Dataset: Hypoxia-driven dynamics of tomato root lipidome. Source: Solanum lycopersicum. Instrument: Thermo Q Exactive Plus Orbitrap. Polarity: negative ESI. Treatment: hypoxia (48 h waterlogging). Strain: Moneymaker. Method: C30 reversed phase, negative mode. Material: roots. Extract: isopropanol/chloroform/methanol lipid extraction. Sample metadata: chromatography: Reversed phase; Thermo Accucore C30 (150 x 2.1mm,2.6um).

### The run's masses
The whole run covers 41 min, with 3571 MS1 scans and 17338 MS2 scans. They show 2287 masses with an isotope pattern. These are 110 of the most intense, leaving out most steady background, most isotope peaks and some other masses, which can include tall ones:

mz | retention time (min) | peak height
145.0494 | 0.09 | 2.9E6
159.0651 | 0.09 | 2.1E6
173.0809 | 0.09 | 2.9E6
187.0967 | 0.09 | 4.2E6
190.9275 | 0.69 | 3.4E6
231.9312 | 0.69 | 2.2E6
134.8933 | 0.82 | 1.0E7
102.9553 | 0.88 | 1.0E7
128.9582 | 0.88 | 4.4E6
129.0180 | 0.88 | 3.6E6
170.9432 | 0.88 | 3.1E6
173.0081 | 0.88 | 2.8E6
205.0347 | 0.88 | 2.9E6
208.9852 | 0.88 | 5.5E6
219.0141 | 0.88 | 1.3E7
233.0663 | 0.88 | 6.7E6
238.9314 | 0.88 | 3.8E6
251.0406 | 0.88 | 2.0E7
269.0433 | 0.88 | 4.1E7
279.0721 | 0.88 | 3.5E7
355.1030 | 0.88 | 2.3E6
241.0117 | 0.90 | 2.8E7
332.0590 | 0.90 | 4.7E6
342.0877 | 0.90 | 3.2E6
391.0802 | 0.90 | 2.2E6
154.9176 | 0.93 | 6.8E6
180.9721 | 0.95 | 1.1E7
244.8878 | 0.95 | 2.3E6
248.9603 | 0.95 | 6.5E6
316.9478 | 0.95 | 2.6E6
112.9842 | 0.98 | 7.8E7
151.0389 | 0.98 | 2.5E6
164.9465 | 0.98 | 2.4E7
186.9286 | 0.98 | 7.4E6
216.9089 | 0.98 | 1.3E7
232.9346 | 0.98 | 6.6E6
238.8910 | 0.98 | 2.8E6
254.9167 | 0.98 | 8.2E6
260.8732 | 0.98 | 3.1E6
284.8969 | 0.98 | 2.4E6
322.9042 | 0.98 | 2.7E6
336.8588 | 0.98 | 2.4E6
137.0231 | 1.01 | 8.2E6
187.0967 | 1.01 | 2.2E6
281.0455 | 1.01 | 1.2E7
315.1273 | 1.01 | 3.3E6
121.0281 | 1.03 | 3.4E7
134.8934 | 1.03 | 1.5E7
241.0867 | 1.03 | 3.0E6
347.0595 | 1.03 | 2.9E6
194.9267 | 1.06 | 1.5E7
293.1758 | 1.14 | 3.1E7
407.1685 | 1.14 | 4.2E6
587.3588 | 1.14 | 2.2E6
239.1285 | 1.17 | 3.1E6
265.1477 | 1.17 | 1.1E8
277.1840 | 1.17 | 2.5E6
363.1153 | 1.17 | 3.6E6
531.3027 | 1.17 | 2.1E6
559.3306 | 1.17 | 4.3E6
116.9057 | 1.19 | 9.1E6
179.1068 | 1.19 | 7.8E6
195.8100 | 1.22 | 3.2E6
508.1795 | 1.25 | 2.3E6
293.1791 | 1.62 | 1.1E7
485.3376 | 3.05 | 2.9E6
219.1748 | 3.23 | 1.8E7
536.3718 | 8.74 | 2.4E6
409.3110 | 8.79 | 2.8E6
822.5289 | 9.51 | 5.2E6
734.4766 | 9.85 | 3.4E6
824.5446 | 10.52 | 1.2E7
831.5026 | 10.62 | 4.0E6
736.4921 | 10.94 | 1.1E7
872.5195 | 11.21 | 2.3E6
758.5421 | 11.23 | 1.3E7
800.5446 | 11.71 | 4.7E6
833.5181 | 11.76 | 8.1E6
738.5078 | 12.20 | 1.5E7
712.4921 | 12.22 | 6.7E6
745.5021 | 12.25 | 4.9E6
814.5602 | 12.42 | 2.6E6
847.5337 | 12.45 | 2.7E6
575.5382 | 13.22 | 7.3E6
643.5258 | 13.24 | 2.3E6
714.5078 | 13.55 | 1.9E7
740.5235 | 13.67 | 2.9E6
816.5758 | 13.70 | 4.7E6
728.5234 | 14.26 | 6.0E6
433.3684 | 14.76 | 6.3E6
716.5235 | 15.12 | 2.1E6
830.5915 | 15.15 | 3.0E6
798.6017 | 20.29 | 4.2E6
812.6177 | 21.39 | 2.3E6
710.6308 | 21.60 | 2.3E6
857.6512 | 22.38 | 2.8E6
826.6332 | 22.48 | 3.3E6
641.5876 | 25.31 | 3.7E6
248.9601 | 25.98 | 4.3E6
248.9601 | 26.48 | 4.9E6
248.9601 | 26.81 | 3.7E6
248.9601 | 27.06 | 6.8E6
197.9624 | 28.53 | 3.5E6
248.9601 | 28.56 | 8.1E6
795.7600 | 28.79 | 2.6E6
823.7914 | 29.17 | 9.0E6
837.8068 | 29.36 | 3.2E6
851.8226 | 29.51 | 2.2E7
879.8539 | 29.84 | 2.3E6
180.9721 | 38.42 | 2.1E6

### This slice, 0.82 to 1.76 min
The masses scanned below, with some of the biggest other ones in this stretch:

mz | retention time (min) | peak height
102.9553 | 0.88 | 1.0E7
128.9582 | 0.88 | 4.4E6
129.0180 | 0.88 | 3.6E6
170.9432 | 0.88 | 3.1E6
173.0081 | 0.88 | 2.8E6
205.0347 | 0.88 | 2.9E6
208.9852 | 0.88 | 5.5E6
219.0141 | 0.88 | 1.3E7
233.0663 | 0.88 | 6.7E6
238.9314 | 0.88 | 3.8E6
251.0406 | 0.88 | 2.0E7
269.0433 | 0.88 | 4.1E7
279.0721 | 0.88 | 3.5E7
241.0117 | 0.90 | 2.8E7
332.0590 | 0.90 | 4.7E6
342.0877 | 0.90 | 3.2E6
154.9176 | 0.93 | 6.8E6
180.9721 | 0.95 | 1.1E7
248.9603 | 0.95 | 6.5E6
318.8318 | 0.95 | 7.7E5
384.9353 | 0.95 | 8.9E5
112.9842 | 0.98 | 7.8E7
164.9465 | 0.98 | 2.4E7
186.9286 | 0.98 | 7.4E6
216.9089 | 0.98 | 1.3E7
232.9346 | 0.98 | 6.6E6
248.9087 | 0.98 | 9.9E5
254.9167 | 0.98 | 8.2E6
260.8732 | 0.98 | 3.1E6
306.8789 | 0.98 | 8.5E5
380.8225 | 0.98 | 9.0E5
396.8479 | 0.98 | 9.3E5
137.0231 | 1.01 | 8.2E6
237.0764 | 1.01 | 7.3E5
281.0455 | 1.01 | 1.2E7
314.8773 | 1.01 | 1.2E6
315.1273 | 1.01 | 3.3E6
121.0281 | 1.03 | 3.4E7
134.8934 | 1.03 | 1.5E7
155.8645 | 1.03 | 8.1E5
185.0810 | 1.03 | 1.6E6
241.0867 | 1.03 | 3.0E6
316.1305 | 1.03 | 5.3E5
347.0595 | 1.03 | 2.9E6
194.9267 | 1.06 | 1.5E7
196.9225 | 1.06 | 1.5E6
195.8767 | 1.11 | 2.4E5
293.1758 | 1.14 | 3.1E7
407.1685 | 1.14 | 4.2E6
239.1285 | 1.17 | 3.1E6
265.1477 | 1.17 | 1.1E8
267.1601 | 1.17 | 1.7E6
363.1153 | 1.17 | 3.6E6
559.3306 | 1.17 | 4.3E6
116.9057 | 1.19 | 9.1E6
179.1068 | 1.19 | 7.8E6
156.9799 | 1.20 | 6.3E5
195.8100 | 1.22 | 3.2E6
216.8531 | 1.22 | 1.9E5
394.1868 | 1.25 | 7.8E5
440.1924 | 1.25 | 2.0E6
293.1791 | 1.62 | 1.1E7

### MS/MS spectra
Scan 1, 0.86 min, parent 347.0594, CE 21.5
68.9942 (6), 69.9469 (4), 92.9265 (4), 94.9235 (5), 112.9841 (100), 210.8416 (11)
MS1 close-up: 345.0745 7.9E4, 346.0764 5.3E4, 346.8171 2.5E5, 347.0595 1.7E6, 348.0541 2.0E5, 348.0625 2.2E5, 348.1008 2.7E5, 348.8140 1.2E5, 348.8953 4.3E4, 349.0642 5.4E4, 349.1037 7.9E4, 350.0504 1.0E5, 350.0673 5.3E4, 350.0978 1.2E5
Best ion formula, uncertain: C11H14F3O9-. This ion alone may not settle the call.

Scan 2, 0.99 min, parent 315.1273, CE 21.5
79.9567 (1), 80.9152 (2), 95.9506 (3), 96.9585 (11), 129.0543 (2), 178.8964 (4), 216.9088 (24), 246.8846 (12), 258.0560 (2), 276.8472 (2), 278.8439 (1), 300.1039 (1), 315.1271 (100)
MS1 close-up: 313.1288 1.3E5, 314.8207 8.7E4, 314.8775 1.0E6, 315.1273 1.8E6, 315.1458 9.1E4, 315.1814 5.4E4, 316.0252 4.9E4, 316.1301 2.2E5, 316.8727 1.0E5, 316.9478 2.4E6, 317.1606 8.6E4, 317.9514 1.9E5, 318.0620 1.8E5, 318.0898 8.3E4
Best ion formula, uncertain: C15H23O5S-. This scan alone may not settle the call.

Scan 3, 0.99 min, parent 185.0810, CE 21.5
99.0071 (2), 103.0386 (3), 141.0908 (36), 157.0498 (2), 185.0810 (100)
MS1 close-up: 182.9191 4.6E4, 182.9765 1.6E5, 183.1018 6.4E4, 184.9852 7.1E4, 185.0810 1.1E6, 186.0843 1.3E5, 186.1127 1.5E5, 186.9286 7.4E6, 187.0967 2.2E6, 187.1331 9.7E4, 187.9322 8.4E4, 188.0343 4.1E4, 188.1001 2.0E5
Likely formula C9H14O4 ([M-H]-, ion C9H13O4-).

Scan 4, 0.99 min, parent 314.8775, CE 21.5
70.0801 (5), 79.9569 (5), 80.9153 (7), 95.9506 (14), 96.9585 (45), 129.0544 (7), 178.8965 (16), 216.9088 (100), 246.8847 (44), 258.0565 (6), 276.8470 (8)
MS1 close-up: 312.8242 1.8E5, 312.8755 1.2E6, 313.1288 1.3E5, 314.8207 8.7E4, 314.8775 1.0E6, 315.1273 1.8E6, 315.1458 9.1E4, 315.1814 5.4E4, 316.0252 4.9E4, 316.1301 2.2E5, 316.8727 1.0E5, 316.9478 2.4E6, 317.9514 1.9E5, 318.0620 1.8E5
Reads as inorganic or metal-containing ion. The spectrum may be mixed.

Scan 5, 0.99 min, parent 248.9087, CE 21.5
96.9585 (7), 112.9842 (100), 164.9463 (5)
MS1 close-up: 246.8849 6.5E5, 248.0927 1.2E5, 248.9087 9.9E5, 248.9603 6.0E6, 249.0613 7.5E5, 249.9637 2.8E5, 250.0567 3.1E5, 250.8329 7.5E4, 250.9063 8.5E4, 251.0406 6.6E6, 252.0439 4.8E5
Reads as inorganic or metal-containing ion. The spectrum may be mixed.

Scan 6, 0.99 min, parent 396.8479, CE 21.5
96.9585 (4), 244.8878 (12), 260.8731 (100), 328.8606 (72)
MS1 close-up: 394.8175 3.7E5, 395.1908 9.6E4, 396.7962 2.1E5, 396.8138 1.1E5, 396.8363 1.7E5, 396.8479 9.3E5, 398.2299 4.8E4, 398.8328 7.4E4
Reads as inorganic or metal-containing ion.

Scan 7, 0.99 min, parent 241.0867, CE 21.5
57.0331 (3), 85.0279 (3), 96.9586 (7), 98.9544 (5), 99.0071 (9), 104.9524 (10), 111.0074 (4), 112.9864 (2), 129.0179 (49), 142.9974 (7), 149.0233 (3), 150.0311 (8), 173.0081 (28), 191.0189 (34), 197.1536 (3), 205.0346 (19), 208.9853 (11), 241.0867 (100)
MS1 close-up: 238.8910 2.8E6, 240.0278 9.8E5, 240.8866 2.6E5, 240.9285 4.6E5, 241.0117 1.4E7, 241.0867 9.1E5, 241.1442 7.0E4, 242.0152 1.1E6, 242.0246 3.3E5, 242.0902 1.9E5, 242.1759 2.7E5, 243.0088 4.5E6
The ion is C15H13O3-. Possibly formed in the source. Some main peaks are unassigned, so the spectrum may be mixed. The spectrum may be mixed.

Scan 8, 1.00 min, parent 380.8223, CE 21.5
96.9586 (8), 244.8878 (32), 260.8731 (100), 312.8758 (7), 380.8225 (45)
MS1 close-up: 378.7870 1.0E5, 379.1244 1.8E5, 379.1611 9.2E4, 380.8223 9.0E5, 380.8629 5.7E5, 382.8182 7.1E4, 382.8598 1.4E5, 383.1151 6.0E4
Reads as inorganic or metal-containing ion.

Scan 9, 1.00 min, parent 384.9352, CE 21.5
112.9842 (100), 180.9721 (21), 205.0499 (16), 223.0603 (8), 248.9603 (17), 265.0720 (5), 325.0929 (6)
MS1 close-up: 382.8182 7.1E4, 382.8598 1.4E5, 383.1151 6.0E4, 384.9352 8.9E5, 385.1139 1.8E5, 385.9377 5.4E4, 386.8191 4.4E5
Likely salt cluster ion: C6O6F9Na2-.

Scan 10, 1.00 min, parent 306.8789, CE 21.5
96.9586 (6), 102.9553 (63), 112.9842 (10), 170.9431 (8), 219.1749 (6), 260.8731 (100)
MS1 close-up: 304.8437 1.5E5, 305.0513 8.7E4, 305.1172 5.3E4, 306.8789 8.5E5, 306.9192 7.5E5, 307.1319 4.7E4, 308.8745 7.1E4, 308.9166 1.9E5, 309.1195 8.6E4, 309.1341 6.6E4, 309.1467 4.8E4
Reads as inorganic or metal-containing ion.

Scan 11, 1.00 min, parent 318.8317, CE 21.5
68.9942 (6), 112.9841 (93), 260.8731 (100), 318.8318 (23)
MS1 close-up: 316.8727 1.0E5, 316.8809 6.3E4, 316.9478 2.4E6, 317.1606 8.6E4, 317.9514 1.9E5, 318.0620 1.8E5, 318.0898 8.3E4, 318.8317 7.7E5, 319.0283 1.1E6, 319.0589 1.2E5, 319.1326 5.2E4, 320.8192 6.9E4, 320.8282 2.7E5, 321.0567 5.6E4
Reads as inorganic or metal-containing ion. The spectrum may be mixed.

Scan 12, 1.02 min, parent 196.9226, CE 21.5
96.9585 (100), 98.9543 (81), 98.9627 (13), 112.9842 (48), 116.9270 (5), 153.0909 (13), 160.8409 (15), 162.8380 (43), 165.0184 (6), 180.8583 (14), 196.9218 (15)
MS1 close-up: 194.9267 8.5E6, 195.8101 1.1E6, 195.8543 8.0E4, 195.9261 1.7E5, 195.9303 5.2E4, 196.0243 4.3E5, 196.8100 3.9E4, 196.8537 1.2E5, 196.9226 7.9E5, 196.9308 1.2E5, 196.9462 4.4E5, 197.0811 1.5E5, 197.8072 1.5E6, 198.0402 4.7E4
Reads as inorganic or metal-containing ion. The spectrum may be mixed.

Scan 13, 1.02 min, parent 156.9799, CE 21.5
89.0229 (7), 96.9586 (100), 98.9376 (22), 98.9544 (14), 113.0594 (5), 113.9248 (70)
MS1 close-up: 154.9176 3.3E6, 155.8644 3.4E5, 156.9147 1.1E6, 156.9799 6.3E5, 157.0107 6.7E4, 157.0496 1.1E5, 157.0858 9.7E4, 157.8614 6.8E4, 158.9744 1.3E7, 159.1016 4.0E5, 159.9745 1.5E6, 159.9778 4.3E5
Reads as inorganic or metal-containing ion. The spectrum may be mixed.

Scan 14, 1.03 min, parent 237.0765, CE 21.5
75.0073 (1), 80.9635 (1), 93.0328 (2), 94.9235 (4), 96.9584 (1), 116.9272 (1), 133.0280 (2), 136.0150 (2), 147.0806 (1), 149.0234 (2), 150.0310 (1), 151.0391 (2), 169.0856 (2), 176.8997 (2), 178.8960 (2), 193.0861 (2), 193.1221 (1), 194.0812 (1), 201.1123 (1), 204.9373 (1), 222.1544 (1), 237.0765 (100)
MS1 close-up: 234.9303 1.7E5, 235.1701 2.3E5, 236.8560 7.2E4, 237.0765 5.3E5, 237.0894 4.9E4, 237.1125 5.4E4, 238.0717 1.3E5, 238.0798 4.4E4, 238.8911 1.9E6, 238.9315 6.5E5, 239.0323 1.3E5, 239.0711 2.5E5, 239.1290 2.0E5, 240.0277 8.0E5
Mass differences fit CO2 to 193.0861.

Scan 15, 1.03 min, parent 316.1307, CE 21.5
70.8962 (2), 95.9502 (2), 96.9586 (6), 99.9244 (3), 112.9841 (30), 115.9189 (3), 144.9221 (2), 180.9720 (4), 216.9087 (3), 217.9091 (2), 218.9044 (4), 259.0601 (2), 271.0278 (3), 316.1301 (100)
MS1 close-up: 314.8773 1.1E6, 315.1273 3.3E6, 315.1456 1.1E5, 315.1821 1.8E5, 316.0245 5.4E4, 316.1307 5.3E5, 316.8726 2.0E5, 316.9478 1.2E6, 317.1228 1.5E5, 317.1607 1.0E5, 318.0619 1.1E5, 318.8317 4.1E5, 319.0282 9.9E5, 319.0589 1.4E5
Best ion formula, uncertain: C15H23O5S-. What was isolated is the M+1 isotope of that ion.

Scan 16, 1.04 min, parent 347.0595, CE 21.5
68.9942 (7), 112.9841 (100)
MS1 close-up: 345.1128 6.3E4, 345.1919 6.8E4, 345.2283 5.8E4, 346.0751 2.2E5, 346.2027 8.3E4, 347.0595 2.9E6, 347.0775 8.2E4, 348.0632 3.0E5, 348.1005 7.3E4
Best ion formula, uncertain: C11H14F3O9-. This ion alone may not settle the call.

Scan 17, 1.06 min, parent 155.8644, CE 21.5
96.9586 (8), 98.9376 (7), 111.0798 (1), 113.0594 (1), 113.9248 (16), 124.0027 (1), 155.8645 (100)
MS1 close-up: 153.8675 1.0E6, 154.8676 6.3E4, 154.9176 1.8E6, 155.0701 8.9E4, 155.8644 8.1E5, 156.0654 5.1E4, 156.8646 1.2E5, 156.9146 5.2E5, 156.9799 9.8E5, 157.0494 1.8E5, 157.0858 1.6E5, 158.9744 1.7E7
Reads as inorganic or metal-containing ion.

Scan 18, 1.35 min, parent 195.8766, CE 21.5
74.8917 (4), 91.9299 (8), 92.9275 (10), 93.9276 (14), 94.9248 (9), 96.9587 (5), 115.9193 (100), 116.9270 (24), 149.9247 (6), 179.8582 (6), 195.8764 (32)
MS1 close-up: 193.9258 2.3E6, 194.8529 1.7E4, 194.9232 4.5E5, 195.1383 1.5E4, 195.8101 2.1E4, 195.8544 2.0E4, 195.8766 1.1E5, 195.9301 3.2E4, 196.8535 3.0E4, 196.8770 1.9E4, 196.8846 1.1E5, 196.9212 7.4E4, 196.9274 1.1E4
Reads as inorganic or metal-containing ion.

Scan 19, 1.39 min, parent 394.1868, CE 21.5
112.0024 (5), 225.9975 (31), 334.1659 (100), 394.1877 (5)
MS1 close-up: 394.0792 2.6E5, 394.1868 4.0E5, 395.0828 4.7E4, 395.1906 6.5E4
The ion is C20H28NO7-. This ion alone may not settle the call.
Fragment ions: 394.1877: C20H28NO7- precursor; 334.1659: C18H24NO5- (C2H4O2 lost)

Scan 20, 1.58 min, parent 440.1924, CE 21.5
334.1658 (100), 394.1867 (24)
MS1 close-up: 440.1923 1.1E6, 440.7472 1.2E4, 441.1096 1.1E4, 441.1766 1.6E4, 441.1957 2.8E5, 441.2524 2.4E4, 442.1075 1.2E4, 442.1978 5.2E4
Comes out with scan 19, and the two masses fit one molecule, C20H29NO7, as [M-H]- there and [M+HCOO]- here. So this ion is probably C21H30NO9-.
Fragment ions: 394.1867: C20H28NO7- (CH2O2 lost); 334.1658: C18H24NO5-

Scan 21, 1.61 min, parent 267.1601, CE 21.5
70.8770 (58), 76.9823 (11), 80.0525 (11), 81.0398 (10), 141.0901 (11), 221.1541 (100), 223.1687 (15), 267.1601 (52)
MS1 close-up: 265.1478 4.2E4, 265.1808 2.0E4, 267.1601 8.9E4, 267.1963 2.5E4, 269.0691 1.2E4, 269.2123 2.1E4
The ion is C15H23O4-. This scan alone may not settle the call.

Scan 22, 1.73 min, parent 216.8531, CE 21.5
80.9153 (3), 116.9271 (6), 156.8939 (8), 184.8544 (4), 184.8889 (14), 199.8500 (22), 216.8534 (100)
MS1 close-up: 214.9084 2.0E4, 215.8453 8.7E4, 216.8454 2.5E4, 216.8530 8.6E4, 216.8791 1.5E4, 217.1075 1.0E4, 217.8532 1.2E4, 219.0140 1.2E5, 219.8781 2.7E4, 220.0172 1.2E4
Reads as inorganic or metal-containing ion.

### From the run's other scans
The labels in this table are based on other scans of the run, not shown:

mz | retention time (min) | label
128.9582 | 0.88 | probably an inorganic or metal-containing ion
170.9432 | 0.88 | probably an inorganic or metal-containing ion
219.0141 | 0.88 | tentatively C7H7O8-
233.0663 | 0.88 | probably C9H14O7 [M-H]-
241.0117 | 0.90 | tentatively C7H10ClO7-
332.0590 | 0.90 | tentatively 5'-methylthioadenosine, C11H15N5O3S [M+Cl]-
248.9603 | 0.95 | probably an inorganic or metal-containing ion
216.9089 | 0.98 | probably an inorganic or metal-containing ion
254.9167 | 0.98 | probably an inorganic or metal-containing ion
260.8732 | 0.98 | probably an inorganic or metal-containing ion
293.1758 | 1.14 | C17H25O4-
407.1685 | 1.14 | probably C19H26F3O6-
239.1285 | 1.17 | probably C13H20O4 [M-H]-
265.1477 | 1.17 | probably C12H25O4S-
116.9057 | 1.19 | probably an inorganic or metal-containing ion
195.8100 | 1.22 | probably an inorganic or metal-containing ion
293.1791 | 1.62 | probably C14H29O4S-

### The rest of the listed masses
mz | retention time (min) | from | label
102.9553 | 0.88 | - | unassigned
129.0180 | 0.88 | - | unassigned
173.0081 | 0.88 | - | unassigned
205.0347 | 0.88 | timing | probably [M-H]- of the molecule that gives 241.0117 (tentatively C7H10O7)
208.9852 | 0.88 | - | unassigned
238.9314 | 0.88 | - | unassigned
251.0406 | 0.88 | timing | probably [M+HCOO]- of the molecule that gives 241.0117 (tentatively C7H10O7)
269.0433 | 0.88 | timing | probably [M+Cl]- of the molecule that gives 233.0663 (C9H14O7)
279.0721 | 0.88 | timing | probably [M+HCOO]- of the molecule that gives 233.0663 (C9H14O7)
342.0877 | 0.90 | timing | probably [M+HCOO]- of the molecule that gives 332.0590 (tentatively 5'-methylthioadenosine)
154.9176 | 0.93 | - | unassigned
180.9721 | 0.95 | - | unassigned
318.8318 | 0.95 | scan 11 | probably an inorganic or metal-containing ion
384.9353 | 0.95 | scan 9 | probably a salt cluster ion
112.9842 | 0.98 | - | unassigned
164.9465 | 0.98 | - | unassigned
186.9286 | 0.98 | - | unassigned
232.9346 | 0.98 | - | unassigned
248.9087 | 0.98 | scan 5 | probably an inorganic or metal-containing ion
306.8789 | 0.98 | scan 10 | probably an inorganic or metal-containing ion
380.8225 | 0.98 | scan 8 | probably an inorganic or metal-containing ion
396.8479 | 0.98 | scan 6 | probably an inorganic or metal-containing ion
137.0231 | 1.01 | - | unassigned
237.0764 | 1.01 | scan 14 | unassigned
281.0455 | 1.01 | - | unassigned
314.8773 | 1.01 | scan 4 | probably an inorganic or metal-containing ion
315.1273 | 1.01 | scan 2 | tentatively C15H23O5S-
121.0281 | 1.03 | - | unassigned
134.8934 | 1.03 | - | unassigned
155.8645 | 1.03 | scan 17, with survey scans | probably an isotope peak of 153.8675
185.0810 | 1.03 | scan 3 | probably C9H14O4 [M-H]-
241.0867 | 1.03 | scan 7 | probably C15H13O3- (the spectrum may be mixed)
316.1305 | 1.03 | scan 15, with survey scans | probably an isotope peak of 315.1273
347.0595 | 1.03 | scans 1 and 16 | tentatively C11H14F3O9-
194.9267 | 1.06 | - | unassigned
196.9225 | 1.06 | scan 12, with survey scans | probably an isotope peak of 194.9267
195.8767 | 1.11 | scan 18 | probably an inorganic or metal-containing ion
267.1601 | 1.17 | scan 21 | probably C15H23O4-
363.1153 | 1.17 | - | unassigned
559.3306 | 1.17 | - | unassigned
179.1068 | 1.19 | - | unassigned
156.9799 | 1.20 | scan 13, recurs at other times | probably an inorganic or metal-containing ion (perhaps background, or a peak's tail)
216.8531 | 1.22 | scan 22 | probably an inorganic or metal-containing ion
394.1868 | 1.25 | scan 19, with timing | C20H28NO7-, probably an in-source fragment of the molecule that gives 440.1924 (C21H30NO9-)
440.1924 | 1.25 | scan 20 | C21H30NO9-

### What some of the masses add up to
- At 0.88 min, 3 masses probably come from one molecule, C9H14O7: 233.0663 [M-H]-, 279.0721 [M+HCOO]- and 269.0433 [M+Cl]-.
- At 0.90 min, 2 masses probably come from one molecule, tentatively 5'-methylthioadenosine (C11H15N5O3S): 332.0590 [M+Cl]- and 342.0877 [M+HCOO]-.
- At 0.90 min, 3 masses probably come from one molecule, C7H10O7: 241.0117 [M+Cl]-, 205.0347 [M-H]- and 251.0406 [M+HCOO]-.